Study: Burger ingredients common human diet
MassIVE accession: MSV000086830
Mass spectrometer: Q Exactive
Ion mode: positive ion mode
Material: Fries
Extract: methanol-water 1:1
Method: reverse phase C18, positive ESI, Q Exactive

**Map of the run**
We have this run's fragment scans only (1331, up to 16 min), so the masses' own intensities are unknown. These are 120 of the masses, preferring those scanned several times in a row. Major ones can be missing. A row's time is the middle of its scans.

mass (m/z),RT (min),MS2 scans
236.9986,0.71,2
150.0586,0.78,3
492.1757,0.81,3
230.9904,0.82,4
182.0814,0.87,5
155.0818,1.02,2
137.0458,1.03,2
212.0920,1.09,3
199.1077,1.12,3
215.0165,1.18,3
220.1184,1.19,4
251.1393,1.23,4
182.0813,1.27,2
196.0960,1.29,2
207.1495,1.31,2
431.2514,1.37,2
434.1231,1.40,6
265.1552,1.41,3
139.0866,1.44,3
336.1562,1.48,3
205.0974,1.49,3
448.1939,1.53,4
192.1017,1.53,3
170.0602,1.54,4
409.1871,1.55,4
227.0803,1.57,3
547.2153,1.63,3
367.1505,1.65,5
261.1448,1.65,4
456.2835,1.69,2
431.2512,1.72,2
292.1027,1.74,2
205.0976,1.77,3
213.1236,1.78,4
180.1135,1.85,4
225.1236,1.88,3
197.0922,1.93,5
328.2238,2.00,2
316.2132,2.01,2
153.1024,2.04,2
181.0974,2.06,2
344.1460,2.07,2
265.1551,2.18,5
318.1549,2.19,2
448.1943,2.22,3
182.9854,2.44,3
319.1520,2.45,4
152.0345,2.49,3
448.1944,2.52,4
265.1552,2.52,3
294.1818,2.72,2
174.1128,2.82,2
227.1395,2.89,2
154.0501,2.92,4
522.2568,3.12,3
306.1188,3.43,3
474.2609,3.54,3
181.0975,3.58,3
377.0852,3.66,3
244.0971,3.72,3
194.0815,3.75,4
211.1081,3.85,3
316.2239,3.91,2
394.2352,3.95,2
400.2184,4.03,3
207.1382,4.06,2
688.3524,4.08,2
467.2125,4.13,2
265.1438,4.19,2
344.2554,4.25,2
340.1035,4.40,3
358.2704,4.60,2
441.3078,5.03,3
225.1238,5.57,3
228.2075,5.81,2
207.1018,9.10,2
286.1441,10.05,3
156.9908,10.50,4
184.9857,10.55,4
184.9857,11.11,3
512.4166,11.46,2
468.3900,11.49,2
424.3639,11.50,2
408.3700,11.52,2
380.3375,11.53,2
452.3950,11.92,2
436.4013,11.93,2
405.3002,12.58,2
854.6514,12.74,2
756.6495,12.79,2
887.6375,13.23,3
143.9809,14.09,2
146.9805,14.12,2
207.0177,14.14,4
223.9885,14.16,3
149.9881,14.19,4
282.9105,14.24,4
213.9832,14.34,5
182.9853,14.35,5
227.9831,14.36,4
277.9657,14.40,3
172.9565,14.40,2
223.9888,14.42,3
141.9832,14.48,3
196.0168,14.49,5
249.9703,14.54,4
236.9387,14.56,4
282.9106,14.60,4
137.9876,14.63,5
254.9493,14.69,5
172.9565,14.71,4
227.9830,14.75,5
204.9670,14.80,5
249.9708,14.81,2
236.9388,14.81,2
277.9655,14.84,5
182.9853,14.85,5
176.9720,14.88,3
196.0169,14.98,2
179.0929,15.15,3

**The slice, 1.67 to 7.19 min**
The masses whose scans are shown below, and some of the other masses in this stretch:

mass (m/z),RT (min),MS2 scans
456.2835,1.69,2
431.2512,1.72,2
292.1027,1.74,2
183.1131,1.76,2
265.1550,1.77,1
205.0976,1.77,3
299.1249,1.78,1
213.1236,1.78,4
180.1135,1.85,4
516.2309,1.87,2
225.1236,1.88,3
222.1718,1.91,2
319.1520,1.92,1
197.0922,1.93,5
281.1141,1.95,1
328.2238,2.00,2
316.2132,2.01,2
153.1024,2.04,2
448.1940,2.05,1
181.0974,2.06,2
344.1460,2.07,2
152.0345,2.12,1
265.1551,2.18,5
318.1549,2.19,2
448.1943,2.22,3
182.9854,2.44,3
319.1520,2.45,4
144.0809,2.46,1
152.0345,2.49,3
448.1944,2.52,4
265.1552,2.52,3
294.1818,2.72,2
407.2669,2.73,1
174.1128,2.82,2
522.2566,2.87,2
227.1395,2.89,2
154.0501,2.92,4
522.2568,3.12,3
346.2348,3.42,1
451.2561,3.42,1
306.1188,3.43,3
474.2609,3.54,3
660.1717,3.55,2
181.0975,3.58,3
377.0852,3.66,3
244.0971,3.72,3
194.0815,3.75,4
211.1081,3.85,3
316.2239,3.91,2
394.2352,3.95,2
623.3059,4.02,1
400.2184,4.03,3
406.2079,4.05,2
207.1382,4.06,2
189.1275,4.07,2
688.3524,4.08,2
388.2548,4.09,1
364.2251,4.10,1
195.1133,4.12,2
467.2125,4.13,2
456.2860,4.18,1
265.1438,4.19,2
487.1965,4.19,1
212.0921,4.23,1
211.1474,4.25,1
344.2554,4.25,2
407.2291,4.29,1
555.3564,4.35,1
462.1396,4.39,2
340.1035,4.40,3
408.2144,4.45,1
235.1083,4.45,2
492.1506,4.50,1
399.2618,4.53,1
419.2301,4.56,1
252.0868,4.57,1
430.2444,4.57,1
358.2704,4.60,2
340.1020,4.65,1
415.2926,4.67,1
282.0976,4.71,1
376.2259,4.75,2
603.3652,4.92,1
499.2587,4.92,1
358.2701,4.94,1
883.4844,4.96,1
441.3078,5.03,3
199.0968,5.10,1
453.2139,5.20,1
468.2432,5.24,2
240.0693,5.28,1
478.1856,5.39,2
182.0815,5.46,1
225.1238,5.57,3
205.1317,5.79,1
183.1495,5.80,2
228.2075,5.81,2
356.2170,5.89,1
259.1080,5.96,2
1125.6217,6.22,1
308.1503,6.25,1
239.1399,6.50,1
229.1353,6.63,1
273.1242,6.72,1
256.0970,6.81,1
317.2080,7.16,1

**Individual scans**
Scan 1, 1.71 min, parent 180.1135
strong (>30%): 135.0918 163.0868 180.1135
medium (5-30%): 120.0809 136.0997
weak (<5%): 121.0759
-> Composition C9H14N3O+; not identified further.
Peaks: 180.1135 C9H14N3O+ precursor; 163.0868 C9H11N2O+ (loss of NH3); 135.0918 C8H11N2+ (loss of CH3NO); 120.0809 C8H10N+ (loss of CH4N2O)

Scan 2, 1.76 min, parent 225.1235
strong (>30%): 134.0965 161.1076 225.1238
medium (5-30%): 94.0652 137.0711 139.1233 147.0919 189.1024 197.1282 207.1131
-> Composition C11H17N2O3+; not identified further.
Peaks: 225.1238 C11H17N2O3+ precursor; 207.1131 C11H15N2O2+ (loss of H2O); 197.1282 C10H17N2O2+ (loss of CO); 189.1024 C11H13N2O+ (loss of 2 H2O); 161.1076 C10H13N2+ (loss of CH2O2 + H2O); 147.0919 C9H11N2+ (loss of C2H6O3); 139.1233 C8H15N2+ (loss of C3H2O3); 137.0711 C7H9N2O+ (loss of C4H8O2); 134.0965 C9H12N+ (loss of C2H5NO3); 94.0652 C6H8N+

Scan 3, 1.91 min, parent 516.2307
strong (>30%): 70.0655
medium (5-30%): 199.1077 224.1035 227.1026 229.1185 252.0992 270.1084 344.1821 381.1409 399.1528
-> By mass alone: 70.0655 C4H8N+. Formula: undetermined. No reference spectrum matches.

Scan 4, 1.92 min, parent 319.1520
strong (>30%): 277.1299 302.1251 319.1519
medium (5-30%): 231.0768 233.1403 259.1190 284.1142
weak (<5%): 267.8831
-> Best ion formula, uncertain: C14H19N6O3+.
Peaks: 319.1519 C14H19N6O3+ precursor; 302.1251 C14H16N5O3+ (loss of NH3); 284.1142 C14H14N5O2+ (loss of H2O + NH3); 277.1299 C13H17N4O3+ (loss of CH2N2); 259.1190 C13H15N4O2+ (loss of CH4N2O); 233.1403 C12H17N4O+ (loss of C2H2N2O2); 231.0768 C12H11N2O3+ (loss of C2H8N4)

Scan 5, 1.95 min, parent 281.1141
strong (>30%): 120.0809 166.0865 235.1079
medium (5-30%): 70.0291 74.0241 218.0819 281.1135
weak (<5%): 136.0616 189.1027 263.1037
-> [M+H]+ of C13H16N2O5; best candidate, uncertain: beta-aspartyl-phenylalanine, NC(CC(=O)NC(Cc1ccccc1)C(=O)O)C(=O)O.
Peaks: 281.1135 C13H17N2O5+ precursor; 263.1037 C13H15N2O4+ (loss of H2O); 235.1079 C12H15N2O3+ (loss of CH2O2); 218.0819 C12H12NO3+ (loss of CH5NO2); 189.1027 C11H13N2O+ (loss of C2H4O4); 166.0865 C9H12NO2+; 120.0809 C8H10N+; 74.0241 C2H4NO2+; 70.0291 C3H4NO+
Structure candidates for C13H16N2O5 [M+H]+, most likely first: beta-aspartyl-phenylalanine, NC(CC(=O)NC(Cc1ccccc1)C(=O)O)C(=O)O: 0.61; Asp-Phe, NC(CC(=O)O)C(=O)NC(Cc1ccccc1)C(=O)O: 0.05; something else: 0.34

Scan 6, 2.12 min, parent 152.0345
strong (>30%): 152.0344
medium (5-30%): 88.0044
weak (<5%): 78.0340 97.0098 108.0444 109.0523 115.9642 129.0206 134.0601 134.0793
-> Neutral losses: CO2 to 108.0444, C2H2O3 to 78.0340. By mass alone: 108.0444 C6H6NO+, 78.0340 C5H4N+. Formula: undetermined. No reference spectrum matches.

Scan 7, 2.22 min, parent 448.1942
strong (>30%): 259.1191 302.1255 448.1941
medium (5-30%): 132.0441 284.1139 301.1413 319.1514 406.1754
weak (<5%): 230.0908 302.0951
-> [M+H]+ of C19H25N7O6; best candidate, uncertain: NC1=NC2NCC(CNc3ccc(C(=O)NC(CCC(=O)O)C(=O)O)cc3)NC2C(=O)N1. Class: Carboxylic acids and derivatives.
Peaks: 448.1941 C19H26N7O6+ precursor; 319.1514 C14H19N6O3+; 302.1255 C14H16N5O3+; 301.1413 C14H17N6O2+; 132.0441 C8H6NO+
Structure candidates for C19H25N7O6 [M+H]+, most likely first: NC1=NC2NCC(CNc3ccc(C(=O)NC(CCC(=O)O)C(=O)O)cc3)NC2C(=O)N1: 0.59; something else: 0.41

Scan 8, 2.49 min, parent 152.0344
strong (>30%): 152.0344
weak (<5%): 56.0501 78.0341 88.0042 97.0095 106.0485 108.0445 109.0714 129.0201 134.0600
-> Neutral losses: CO2 to 108.0445, C2H2O3 to 78.0341. By mass alone: 108.0445 C6H6NO+, 78.0341 C5H4N+. Formula: undetermined. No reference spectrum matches.

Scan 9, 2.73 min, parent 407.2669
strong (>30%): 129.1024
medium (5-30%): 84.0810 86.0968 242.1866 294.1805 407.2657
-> [M+H]+ of C21H34N4O4; a weak lead is Ile-Lys-Phe, CCC(C)C(N)C(=O)NC(CCCCN)C(=O)NC(Cc1ccccc1)C(=O)O or something close to it. Class: Polypeptides.
Peaks: 407.2657 C21H35N4O4+ precursor; 294.1805 C15H24N3O3+; 242.1866 C12H24N3O2+; 129.1024 C6H13N2O+; 86.0968 C5H12N+; 84.0810 C5H10N+

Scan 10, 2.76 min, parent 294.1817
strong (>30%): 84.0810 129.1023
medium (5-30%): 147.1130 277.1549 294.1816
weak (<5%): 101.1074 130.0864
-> [M+H]+ of C15H23N3O3; a weak lead is Lysylphenylalanine, NCCCCC(N)C(=O)NC(Cc1ccccc1)C(=O)O or something close to it. Class: Carboxylic acids and derivatives.
Peaks: 294.1816 C15H24N3O3+ precursor; 277.1549 C15H21N2O3+ (loss of NH3); 147.1130 C6H15N2O2+; 129.1023 C6H13N2O+; 101.1074 C5H13N2+; 84.0810 C5H10N+

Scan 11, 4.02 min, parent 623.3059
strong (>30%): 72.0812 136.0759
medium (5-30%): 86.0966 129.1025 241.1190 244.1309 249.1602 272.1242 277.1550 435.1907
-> By mass alone: 136.0759 C8H10NO+, 129.1025 C6H13N2O+, 86.0966 C5H12N+, 72.0812 C4H10N+. Formula: undetermined. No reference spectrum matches.

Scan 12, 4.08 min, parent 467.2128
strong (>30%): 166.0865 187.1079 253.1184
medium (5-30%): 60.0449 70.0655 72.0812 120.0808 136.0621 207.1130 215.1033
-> By mass alone: 136.0621 C5H6N5+, 120.0808 C8H10N+, 72.0812 C4H10N+, 70.0655 C4H8N+, 60.0449 C2H6NO+. Formula: undetermined. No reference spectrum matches.

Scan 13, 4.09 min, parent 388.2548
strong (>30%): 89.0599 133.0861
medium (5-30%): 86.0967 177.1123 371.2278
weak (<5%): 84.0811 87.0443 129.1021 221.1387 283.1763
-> Likely Octaethylene glycol, OCCOCCOCCOCCOCCOCCOCCOCCO (C16H34O9, [M+NH4]+). Class: Organooxygen compounds.
Peaks: 371.2278 C16H35O9+ (loss of NH3); 177.1123 C8H17O4+; 133.0861 C6H13O3+; 89.0599 C4H9O2+
Structure candidates for C16H34O9 [M+NH4]+, most likely first: Octaethylene glycol, OCCOCCOCCOCCOCCOCCOCCOCCO: 0.90; something else: 0.10

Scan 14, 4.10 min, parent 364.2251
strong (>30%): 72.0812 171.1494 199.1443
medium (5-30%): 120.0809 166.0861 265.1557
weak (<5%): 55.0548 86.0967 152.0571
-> [M+H]+ of C19H29N3O4; probably Val-Val-Phe, CC(C)C(N)C(=O)NC(C(=O)NC(Cc1ccccc1)C(=O)O)C(C)C or a near isomer. Class: Polypeptides.
Peaks: 265.1557 C14H21N2O3+ (loss of C5H9NO); 199.1443 C10H19N2O2+; 171.1494 C9H19N2O+; 166.0861 C9H12NO2+; 120.0809 C8H10N+; 86.0967 C5H12N+; 72.0812 C4H10N+; 55.0548 C4H7+

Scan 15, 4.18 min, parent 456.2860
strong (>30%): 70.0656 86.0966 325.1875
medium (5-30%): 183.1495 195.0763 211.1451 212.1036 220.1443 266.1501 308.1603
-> By mass alone: 86.0966 C5H12N+, 70.0656 C4H8N+. Formula: undetermined. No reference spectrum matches.

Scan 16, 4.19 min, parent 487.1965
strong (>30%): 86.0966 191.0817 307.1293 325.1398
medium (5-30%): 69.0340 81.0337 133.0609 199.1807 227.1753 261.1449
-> By mass alone: 86.0966 C5H12N+, 81.0337 C5H5O+, 69.0340 C4H5O+. Formula: undetermined. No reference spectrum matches.

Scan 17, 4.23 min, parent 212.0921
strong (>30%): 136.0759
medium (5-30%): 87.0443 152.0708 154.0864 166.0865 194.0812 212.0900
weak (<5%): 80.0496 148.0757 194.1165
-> [M+H]+ of C10H13NO4; best candidate, uncertain: 4-[2-(2-hydroxyacetyl)pyrrol-1-yl]butanoic acid, O=C(O)CCCn1cccc1C(=O)CO.
Peaks: 212.0900 C10H14NO4+ precursor; 194.0812 C10H12NO3+ (loss of H2O); 166.0865 C9H12NO2+ (loss of CH2O2); 154.0864 C8H12NO2+ (loss of C2H2O2); 152.0708 C8H10NO2+ (loss of C2H4O2); 136.0759 C8H10NO+ (loss of C2H4O3); 87.0443 C4H7O2+; 80.0496 C5H6N+
Structure candidates for C10H13NO4 [M+H]+, most likely first: 4-[2-(2-hydroxyacetyl)pyrrol-1-yl]butanoic acid, O=C(O)CCCn1cccc1C(=O)CO: 0.52; 4-[2-formyl-5-(hydroxymethyl)pyrrol-1-yl]butanoic acid, O=Cc1ccc(CO)n1CCCC(=O)O: 0.05; something else: 0.43

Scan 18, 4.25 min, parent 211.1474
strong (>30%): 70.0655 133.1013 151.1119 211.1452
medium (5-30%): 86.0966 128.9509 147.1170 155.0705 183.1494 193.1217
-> Neutral losses: C6H6 to 133.1013. By mass alone: 147.1170 C11H15+, 133.1013 C10H13+. Formula: undetermined. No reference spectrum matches.

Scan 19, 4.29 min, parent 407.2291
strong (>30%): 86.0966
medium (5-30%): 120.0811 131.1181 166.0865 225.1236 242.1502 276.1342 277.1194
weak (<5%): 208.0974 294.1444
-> [M+H]+ of C20H30N4O5; a weak lead is Leu-Gln-Phe, CC(C)CC(N)C(=O)NC(CCC(N)=O)C(=O)NC(Cc1ccccc1)C(=O)O or something close to it. Class: Polypeptides.
Peaks: 294.1444 C14H20N3O4+; 277.1194 C14H17N2O4+; 276.1342 C14H18N3O3+; 242.1502 C11H20N3O3+; 225.1236 C11H17N2O3+; 208.0974 C11H14NO3+; 166.0865 C9H12NO2+; 131.1181 C6H15N2O+; 120.0811 C8H10N+; 86.0966 C5H12N+

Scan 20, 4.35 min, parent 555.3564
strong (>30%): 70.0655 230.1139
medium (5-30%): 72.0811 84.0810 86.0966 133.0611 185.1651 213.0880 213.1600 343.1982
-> By mass alone: 86.0966 C5H12N+, 84.0810 C5H10N+, 72.0811 C4H10N+, 70.0655 C4H8N+. Formula: undetermined. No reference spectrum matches.

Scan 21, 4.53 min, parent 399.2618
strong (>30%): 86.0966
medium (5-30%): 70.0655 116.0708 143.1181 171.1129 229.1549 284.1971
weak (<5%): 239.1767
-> [M+H]+ of C19H34N4O5; a weak lead is Ile-Gly-Leu-Pro, CCC(C)C(N)C(=O)NCC(=O)NC(CC(C)C)C(=O)N1CCCC1C(=O)O or something close to it.
Peaks: 284.1971 C14H26N3O3+; 239.1767 C13H23N2O2+; 229.1549 C11H21N2O3+; 171.1129 C8H15N2O2+; 143.1181 C7H15N2O+; 116.0708 C5H10NO2+; 86.0966 C5H12N+; 70.0655 C4H8N+

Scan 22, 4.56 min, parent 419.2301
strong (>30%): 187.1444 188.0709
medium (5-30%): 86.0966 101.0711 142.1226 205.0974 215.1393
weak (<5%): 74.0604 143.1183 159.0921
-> Ion C21H31N4O5+, likely [M+H]+ of C21H30N4O5; structure open. Class: Polypeptides.
Peaks: 215.1393 C10H19N2O3+; 205.0974 C11H13N2O2+; 188.0709 C11H10NO2+; 187.1444 C9H19N2O2+; 159.0921 C10H11N2+; 143.1183 C7H15N2O+; 142.1226 C8H16NO+; 101.0711 C4H9N2O+; 86.0966 C5H12N+; 74.0604 C3H8NO+
Structure candidates for C21H30N4O5 [M+H]+, most likely first: CC(C)CC(NC(=O)C(N)C(C)O)C(=O)NC(Cc1c[nH]c2ccccc12)C(=O)O: 0.06; CCC(C)C(NC(=O)C(N)C(C)O)C(=O)NC(Cc1c[nH]c2ccccc12)C(=O)O: 0.05; something else: 0.89

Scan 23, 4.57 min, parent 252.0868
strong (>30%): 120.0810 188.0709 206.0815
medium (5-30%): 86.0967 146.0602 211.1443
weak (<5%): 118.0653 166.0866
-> Likely n-carboxyacetyl-d-phenylalanine, O=C(O)CC(=O)NC(Cc1ccccc1)C(=O)O (C12H13NO5, [M+H]+). Class: Carboxylic acids and derivatives.
Peaks: 206.0815 C11H12NO3+ (loss of CH2O2); 188.0709 C11H10NO2+ (loss of CH2O2 + H2O); 146.0602 C9H8NO+; 120.0810 C8H10N+ phenylalanine immonium; 118.0653 C8H8N+
Structure candidates for C12H13NO5 [M+H]+, most likely first: n-carboxyacetyl-d-phenylalanine, O=C(O)CC(=O)NC(Cc1ccccc1)C(=O)O: 0.75; something else: 0.25

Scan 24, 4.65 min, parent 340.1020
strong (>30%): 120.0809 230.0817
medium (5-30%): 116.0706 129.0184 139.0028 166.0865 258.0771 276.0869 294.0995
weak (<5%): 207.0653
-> Ion C15H18NO8+, likely [M+H]+ of C15H17NO8; structure open. Class: Carboxylic acids and derivatives.
Peaks: 276.0869 C14H14NO5+ (loss of CH2O2 + H2O); 258.0771 C14H12NO4+; 230.0817 C13H12NO3+; 207.0653 C11H11O4+; 166.0865 C9H12NO2+; 129.0184 C5H5O4+; 120.0809 C8H10N+; 116.0706 C5H10NO2+
Structure candidates for C15H17NO8 [M+H]+, most likely first: O=C(O)CC(O)(CC(=O)NC(Cc1ccccc1)C(=O)O)C(=O)O: 0.25; O=C(O)CC(O)(CC(=O)O)C(=O)NC(Cc1ccccc1)C(=O)O: 0.09; NC(Cc1ccccc1)C(=O)OC(CC(=O)O)(CC(=O)O)C(=O)O: 0.04; something else: 0.62

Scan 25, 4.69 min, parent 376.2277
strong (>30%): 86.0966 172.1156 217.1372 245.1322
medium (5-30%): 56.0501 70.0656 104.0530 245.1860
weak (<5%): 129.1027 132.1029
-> By mass alone: 86.0966 C5H12N+, 70.0656 C4H8N+, 56.0501 C3H6N+. Formula: undetermined. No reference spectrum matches. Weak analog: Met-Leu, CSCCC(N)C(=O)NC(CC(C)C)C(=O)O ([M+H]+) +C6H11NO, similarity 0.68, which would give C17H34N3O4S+.

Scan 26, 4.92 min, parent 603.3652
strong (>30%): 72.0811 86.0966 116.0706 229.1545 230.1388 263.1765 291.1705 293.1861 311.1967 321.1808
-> By mass alone: 116.0706 C5H10NO2+, 86.0966 C5H12N+, 72.0811 C4H10N+. Formula candidates: C33H51N2O8+ 0.28. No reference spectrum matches.

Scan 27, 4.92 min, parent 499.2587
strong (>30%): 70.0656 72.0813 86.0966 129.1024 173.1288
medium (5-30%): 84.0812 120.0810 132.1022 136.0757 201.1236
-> By mass alone: 173.1288 C8H17N2O2+, 136.0757 C8H10NO+, 132.1022 C6H14NO2+, 129.1024 C6H13N2O+, 120.0810 C8H10N+, 86.0966 C5H12N+, 84.0812 C5H10N+, 72.0813 C4H10N+, 70.0656 C4H8N+. Formula candidates: C23H39N4O6S+ 0.13; C31H35N2O4+ 0.11. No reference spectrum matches.

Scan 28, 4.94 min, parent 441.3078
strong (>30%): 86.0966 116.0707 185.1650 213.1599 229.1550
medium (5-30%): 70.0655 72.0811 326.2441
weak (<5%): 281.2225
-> Ion C22H41N4O5+, likely [M+H]+ of C22H40N4O5; structure open.
Peaks: 326.2441 C17H32N3O3+; 281.2225 C16H29N2O2+; 229.1550 C11H21N2O3+; 213.1599 C11H21N2O2+; 185.1650 C10H21N2O+; 116.0707 C5H10NO2+; 86.0966 C5H12N+; 72.0811 C4H10N+; 70.0655 C4H8N+

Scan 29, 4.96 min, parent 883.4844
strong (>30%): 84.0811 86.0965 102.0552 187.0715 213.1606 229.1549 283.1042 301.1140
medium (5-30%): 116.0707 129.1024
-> By mass alone: 129.1024 C6H13N2O+, 116.0707 C5H10NO2+, 102.0552 C4H8NO2+, 86.0965 C5H12N+, 84.0811 C5H10N+. Formula: undetermined. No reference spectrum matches.

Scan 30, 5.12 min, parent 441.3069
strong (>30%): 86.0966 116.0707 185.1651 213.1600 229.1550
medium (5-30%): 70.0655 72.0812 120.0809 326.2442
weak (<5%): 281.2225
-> Ion C22H41N4O5+, likely [M+H]+ of C22H40N4O5; structure open.
Peaks: 326.2442 C17H32N3O3+; 281.2225 C16H29N2O2+; 229.1550 C11H21N2O3+; 213.1600 C11H21N2O2+; 185.1651 C10H21N2O+; 120.0809 C8H10N+; 116.0707 C5H10NO2+; 86.0966 C5H12N+; 72.0812 C4H10N+; 70.0655 C4H8N+

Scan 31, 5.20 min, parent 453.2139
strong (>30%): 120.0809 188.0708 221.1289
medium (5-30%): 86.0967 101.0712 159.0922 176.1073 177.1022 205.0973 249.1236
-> [M+H]+ of C24H28N4O5; probably CC(O)C(N)C(=O)NC(Cc1ccccc1)C(=O)NC(Cc1c[nH]c2ccccc12)C(=O)O or a near isomer. Class: Polypeptides.
Peaks: 249.1236 C13H17N2O3+; 221.1289 C12H17N2O2+; 205.0973 C11H13N2O2+; 188.0708 C11H10NO2+; 177.1022 C10H13N2O+; 176.1073 C11H14NO+; 159.0922 C10H11N2+; 120.0809 C8H10N+; 101.0712 C4H9N2O+; 86.0967 C5H12N+

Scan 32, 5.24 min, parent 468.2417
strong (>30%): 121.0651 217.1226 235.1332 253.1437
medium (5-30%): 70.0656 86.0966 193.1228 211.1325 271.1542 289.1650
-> Composition C20H38NO11+; not identified further.
Peaks: 289.1650 C14H25O6+; 271.1542 C14H23O5+; 253.1437 C14H21O4+; 235.1332 C14H19O3+; 217.1226 C14H17O2+; 211.1325 C12H19O3+; 193.1228 C12H17O2+; 121.0651 C8H9O+

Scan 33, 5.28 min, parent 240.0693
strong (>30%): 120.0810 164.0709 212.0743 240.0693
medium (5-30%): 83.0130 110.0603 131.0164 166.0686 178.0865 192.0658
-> Best ion formula, uncertain: C11H14NO3S+.
Peaks: 240.0693 C11H14NO3S+ precursor; 212.0743 C10H14NO2S+ (loss of CO); 192.0658 C10H10NO3+ (loss of CH4S); 178.0865 C10H12NO2+ (loss of CH2OS); 166.0686 C9H12NS+ (loss of C2H2O3); 164.0709 C9H10NO2+ (loss of C2H4OS); 131.0164 C5H7O2S+; 120.0810 C8H10N+; 110.0603 C6H8NO+; 83.0130 C4H3O2+
Structure candidates for C11H13NO3S [M+H]+, most likely first: CSCCC1C(=O)OCc2ccc(C=O)n21: 0.10; something else: 0.90

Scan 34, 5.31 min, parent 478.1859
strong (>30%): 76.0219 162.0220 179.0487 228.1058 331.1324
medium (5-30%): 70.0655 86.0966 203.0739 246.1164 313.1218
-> Ion C19H32N3O9S+, likely [M+H]+ of C19H31N3O9S; structure open. Class: Carboxylic acids and derivatives.
Peaks: 331.1324 C14H23N2O5S+; 313.1218 C14H21N2O4S+; 246.1164 C11H20NO3S+; 228.1058 C11H18NO2S+; 203.0739 C9H15O3S+; 162.0220 C5H8NO3S+; 86.0966 C5H12N+; 76.0219 C2H6NS+; 70.0655 C4H8N+
Structure candidates for C19H31N3O9S [M+H]+, most likely first: CCCCCC(=O)C(CC(=O)O)SCC(NC(=O)CCC(N)C(=O)O)C(=O)NCC(=O)O (in silico): 0.05; NC(CCC(=O)NC(CSC1CC(=O)OC1CCCCCO)C(=O)NCC(=O)O)C(=O)O (in silico): 0.04; CCCCCC(=O)CC(SCC(NC(=O)CCC(N)C(=O)O)C(=O)NCC(=O)O)C(=O)O (in silico): 0.03; something else: 0.88

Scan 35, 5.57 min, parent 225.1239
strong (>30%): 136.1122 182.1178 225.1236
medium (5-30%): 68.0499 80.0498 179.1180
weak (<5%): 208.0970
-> Ion C11H17N2O3+, likely [M+H]+ of C11H16N2O3; structure open. Class: Carboxylic acids and derivatives.
Peaks: 225.1236 C11H17N2O3+ precursor; 208.0970 C11H14NO3+ (loss of NH3); 182.1178 C10H16NO2+ (loss of HNCO); 179.1180 C10H15N2O+ (loss of CH2O2); 136.1122 C9H14N+ (loss of C2H3NO3); 80.0498 C5H6N+; 68.0499 C4H6N+

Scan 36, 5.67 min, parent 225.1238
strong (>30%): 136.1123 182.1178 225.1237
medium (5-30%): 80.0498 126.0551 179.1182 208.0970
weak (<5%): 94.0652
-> Ion C11H17N2O3+, likely [M+H]+ of C11H16N2O3; structure open. Class: Carboxylic acids and derivatives.
Peaks: 225.1237 C11H17N2O3+ precursor; 208.0970 C11H14NO3+ (loss of NH3); 182.1178 C10H16NO2+ (loss of HNCO); 179.1182 C10H15N2O+ (loss of CH2O2); 136.1123 C9H14N+ (loss of C2H3NO3); 126.0551 C6H8NO2+ (loss of C5H9NO); 80.0498 C5H6N+

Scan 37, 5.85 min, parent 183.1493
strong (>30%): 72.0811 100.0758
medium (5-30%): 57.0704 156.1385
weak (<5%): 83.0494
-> Composition C10H19N2O+; not identified further.
Peaks: 156.1385 C9H18NO+ (loss of HCN); 100.0758 C5H10NO+ (loss of C5H9N); 72.0811 C4H10N+; 57.0704 C4H9+

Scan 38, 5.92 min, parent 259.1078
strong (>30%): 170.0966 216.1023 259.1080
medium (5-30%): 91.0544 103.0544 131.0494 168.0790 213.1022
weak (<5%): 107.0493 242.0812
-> Ion C14H15N2O3+, likely [M+H]+ of C14H14N2O3; structure open.
Peaks: 259.1080 C14H15N2O3+ precursor; 242.0812 C14H12NO3+ (loss of NH3); 216.1023 C13H14NO2+ (loss of HNCO); 213.1022 C13H13N2O+ (loss of CH2O2); 170.0966 C12H12N+ (loss of C2H3NO3); 131.0494 C9H7O+; 107.0493 C7H7O+; 103.0544 C8H7+; 91.0544 C7H7+
Structure candidates for C14H14N2O3 [M+H]+, most likely first: NC(=O)c1ccn(C(Cc2ccccc2)C(=O)O)c1 (in silico): 0.13; something else: 0.87

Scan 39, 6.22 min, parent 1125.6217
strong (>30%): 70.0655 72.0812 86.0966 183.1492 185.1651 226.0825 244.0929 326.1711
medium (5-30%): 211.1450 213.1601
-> By mass alone: 86.0966 C5H12N+, 72.0812 C4H10N+, 70.0655 C4H8N+. Formula: undetermined. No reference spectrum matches.

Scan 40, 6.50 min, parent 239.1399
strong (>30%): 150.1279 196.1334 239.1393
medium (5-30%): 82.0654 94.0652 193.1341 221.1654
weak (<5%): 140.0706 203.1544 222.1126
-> Best ion formula, uncertain: C15H20NaO+. Another ion of the same compound would help confirm this. Much of the strong signal is not assigned to this ion.

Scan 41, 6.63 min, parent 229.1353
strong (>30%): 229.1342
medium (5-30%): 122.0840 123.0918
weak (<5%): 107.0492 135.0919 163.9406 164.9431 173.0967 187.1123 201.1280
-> By mass alone: 135.0919 C8H11N2+, 123.0918 C7H11N2+, 107.0492 C7H7O+. Formula: undetermined. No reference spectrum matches.

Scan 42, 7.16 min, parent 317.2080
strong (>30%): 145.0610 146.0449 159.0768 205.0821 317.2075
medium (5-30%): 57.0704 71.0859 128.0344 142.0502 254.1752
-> Best ion formula, uncertain: C18H30NaO3+. Another ion of the same compound would help confirm this.

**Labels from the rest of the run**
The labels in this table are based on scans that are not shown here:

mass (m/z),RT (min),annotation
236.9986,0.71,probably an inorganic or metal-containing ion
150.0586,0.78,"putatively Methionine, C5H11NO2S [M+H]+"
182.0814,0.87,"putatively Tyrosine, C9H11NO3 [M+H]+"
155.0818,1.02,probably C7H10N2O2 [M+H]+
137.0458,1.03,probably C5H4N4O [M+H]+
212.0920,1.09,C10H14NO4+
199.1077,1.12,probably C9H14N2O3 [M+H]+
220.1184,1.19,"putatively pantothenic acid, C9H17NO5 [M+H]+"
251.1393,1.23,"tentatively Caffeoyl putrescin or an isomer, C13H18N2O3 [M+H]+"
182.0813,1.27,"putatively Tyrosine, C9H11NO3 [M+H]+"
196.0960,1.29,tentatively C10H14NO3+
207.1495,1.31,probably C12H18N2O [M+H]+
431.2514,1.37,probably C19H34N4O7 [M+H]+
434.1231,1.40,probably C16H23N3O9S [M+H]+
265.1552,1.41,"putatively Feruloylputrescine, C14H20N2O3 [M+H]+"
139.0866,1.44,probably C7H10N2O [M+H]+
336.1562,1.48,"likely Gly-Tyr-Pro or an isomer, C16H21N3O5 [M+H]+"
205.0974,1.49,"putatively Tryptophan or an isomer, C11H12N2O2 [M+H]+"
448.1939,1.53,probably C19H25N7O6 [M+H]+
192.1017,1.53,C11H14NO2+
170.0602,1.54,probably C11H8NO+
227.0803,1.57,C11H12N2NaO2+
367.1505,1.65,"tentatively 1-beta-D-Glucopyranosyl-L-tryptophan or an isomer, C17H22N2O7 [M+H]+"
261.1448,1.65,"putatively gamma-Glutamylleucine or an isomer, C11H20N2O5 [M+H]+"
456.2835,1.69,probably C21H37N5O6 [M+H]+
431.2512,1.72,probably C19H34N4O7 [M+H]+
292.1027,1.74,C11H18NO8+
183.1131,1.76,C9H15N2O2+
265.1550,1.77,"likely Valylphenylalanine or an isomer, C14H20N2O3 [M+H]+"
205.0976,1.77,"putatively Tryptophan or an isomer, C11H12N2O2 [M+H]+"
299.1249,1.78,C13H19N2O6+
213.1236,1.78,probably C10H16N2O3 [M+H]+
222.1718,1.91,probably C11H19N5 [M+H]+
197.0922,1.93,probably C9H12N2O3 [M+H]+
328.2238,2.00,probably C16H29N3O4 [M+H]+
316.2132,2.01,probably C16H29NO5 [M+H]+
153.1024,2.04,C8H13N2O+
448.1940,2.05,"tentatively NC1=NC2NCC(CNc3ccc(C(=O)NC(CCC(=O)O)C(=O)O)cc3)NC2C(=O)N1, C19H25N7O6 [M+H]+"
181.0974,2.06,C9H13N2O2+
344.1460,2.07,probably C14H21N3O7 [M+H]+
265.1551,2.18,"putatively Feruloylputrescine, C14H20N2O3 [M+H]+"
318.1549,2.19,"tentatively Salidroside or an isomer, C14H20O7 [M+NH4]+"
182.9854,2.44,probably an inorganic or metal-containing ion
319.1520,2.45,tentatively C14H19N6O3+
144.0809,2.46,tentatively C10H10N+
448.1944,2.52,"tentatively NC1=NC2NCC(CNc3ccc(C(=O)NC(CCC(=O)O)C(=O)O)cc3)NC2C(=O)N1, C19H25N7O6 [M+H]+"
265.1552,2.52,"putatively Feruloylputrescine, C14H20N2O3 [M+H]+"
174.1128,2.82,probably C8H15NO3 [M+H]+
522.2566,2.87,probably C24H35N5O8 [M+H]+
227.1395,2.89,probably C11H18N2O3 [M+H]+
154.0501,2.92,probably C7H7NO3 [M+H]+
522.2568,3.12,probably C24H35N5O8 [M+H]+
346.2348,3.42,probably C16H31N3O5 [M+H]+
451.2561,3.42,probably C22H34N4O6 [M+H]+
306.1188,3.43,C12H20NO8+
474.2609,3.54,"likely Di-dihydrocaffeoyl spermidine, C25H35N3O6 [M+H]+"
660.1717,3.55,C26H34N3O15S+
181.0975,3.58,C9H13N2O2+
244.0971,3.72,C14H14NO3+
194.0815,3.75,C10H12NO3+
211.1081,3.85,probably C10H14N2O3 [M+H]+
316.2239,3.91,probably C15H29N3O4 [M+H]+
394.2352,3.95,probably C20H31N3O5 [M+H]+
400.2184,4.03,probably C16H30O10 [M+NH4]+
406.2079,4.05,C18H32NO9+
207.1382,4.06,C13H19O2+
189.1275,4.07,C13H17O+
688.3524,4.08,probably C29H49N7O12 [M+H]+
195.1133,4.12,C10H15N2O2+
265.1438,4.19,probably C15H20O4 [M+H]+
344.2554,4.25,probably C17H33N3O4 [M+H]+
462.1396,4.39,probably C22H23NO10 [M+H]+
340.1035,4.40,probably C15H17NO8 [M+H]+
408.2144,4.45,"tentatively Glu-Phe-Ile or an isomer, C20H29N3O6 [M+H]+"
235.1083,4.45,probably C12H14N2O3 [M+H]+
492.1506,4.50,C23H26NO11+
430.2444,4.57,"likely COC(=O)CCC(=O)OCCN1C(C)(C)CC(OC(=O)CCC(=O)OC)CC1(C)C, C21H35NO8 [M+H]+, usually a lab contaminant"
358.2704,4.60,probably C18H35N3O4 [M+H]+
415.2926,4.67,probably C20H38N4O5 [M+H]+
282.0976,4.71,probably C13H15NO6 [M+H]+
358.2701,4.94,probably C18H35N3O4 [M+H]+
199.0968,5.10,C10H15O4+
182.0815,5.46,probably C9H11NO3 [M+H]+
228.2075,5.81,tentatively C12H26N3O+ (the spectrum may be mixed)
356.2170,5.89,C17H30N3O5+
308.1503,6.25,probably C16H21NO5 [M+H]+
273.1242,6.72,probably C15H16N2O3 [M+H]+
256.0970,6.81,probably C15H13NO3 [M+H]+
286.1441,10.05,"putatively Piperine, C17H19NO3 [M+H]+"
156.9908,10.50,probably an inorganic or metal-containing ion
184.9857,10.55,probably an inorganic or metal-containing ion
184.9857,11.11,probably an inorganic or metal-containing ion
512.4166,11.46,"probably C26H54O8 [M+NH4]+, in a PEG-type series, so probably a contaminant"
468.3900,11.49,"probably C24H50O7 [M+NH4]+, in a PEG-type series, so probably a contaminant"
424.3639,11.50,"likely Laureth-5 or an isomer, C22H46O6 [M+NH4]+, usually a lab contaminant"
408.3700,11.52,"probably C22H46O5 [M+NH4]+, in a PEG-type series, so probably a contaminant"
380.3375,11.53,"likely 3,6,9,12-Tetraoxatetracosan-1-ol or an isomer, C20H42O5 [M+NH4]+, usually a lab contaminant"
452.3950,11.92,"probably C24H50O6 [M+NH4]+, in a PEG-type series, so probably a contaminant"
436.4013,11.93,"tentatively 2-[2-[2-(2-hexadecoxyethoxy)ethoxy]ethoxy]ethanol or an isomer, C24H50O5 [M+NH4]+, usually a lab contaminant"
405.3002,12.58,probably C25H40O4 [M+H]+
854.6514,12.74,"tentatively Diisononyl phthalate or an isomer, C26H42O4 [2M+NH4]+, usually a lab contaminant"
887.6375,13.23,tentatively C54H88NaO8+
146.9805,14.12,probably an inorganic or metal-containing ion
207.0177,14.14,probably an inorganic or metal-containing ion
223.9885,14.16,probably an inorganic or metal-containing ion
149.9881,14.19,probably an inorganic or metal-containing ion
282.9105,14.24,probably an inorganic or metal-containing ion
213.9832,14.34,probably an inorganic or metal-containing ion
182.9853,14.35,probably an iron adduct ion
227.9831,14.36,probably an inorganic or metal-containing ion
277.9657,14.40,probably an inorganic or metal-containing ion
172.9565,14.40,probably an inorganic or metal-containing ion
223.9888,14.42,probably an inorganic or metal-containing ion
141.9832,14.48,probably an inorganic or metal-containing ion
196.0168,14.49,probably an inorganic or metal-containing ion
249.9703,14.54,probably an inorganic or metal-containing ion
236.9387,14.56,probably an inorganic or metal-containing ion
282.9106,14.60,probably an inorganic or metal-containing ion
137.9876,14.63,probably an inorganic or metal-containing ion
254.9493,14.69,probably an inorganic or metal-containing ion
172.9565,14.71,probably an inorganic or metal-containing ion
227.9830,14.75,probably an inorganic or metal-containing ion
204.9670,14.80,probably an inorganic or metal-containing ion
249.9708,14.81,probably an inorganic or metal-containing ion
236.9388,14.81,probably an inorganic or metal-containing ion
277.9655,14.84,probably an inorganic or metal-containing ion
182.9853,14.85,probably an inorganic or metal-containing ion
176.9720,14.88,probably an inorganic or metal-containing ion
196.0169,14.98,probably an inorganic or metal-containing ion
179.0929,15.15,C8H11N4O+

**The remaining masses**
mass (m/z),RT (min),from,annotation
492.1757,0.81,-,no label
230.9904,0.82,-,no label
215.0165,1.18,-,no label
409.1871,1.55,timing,probably [2M+H]+ of the molecule that gives 205.0974 (putatively Tryptophan or an isomer)
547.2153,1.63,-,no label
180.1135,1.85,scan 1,C9H14N3O+
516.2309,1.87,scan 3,no label
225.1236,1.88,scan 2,C11H17N2O3+
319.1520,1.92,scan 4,tentatively C14H19N6O3+
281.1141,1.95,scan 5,"tentatively beta-aspartyl-phenylalanine, C13H16N2O5 [M+H]+"
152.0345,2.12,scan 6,no label
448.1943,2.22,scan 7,"tentatively NC1=NC2NCC(CNc3ccc(C(=O)NC(CCC(=O)O)C(=O)O)cc3)NC2C(=O)N1, C19H25N7O6 [M+H]+"
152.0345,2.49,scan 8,no label
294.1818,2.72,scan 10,"tentatively Lysylphenylalanine or an isomer, C15H23N3O3 [M+H]+"
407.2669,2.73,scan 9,"tentatively Ile-Lys-Phe or an isomer, C21H34N4O4 [M+H]+"
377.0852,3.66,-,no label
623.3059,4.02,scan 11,no label
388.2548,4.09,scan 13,"likely Octaethylene glycol, C16H34O9 [M+NH4]+, usually a lab contaminant"
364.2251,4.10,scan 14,"likely Val-Val-Phe or an isomer, C19H29N3O4 [M+H]+"
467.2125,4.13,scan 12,no label
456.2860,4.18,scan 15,no label
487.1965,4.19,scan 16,no label
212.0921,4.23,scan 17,"tentatively 4-[2-(2-hydroxyacetyl)pyrrol-1-yl]butanoic acid, C10H13NO4 [M+H]+"
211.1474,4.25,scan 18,no label
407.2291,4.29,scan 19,"tentatively Leu-Gln-Phe or an isomer, C20H30N4O5 [M+H]+"
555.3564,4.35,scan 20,no label
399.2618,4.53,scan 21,"tentatively Ile-Gly-Leu-Pro or an isomer, C19H34N4O5 [M+H]+"
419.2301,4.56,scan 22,probably C21H30N4O5 [M+H]+
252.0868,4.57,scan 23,"likely n-carboxyacetyl-d-phenylalanine, C12H13NO5 [M+H]+"
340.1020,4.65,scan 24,probably C15H17NO8 [M+H]+
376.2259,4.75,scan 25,no label
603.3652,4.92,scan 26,no label
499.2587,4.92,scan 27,no label
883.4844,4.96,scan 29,no label
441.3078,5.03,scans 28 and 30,probably C22H40N4O5 [M+H]+
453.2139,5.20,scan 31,"likely CC(O)C(N)C(=O)NC(Cc1ccccc1)C(=O)NC(Cc1c[nH]c2ccccc12)C(=O)O or an isomer, C24H28N4O5 [M+H]+"
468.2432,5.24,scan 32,C20H38NO11+
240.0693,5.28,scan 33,tentatively C11H14NO3S+
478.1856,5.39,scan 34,probably C19H31N3O9S [M+H]+
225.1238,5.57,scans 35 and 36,probably C11H16N2O3 [M+H]+
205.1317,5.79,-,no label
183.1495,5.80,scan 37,C10H19N2O+
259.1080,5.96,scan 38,probably C14H14N2O3 [M+H]+
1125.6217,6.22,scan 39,no label
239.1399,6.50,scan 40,tentatively C15H20NaO+ (the spectrum may be mixed)
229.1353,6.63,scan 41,no label
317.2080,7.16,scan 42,tentatively C18H30NaO3+
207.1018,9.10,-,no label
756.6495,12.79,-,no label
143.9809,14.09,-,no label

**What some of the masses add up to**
- At 1.49 min, 2 masses probably come from one molecule, putatively Tryptophan or an isomer (C11H12N2O2): 205.0974 [M+H]+ and 409.1871 [2M+H]+.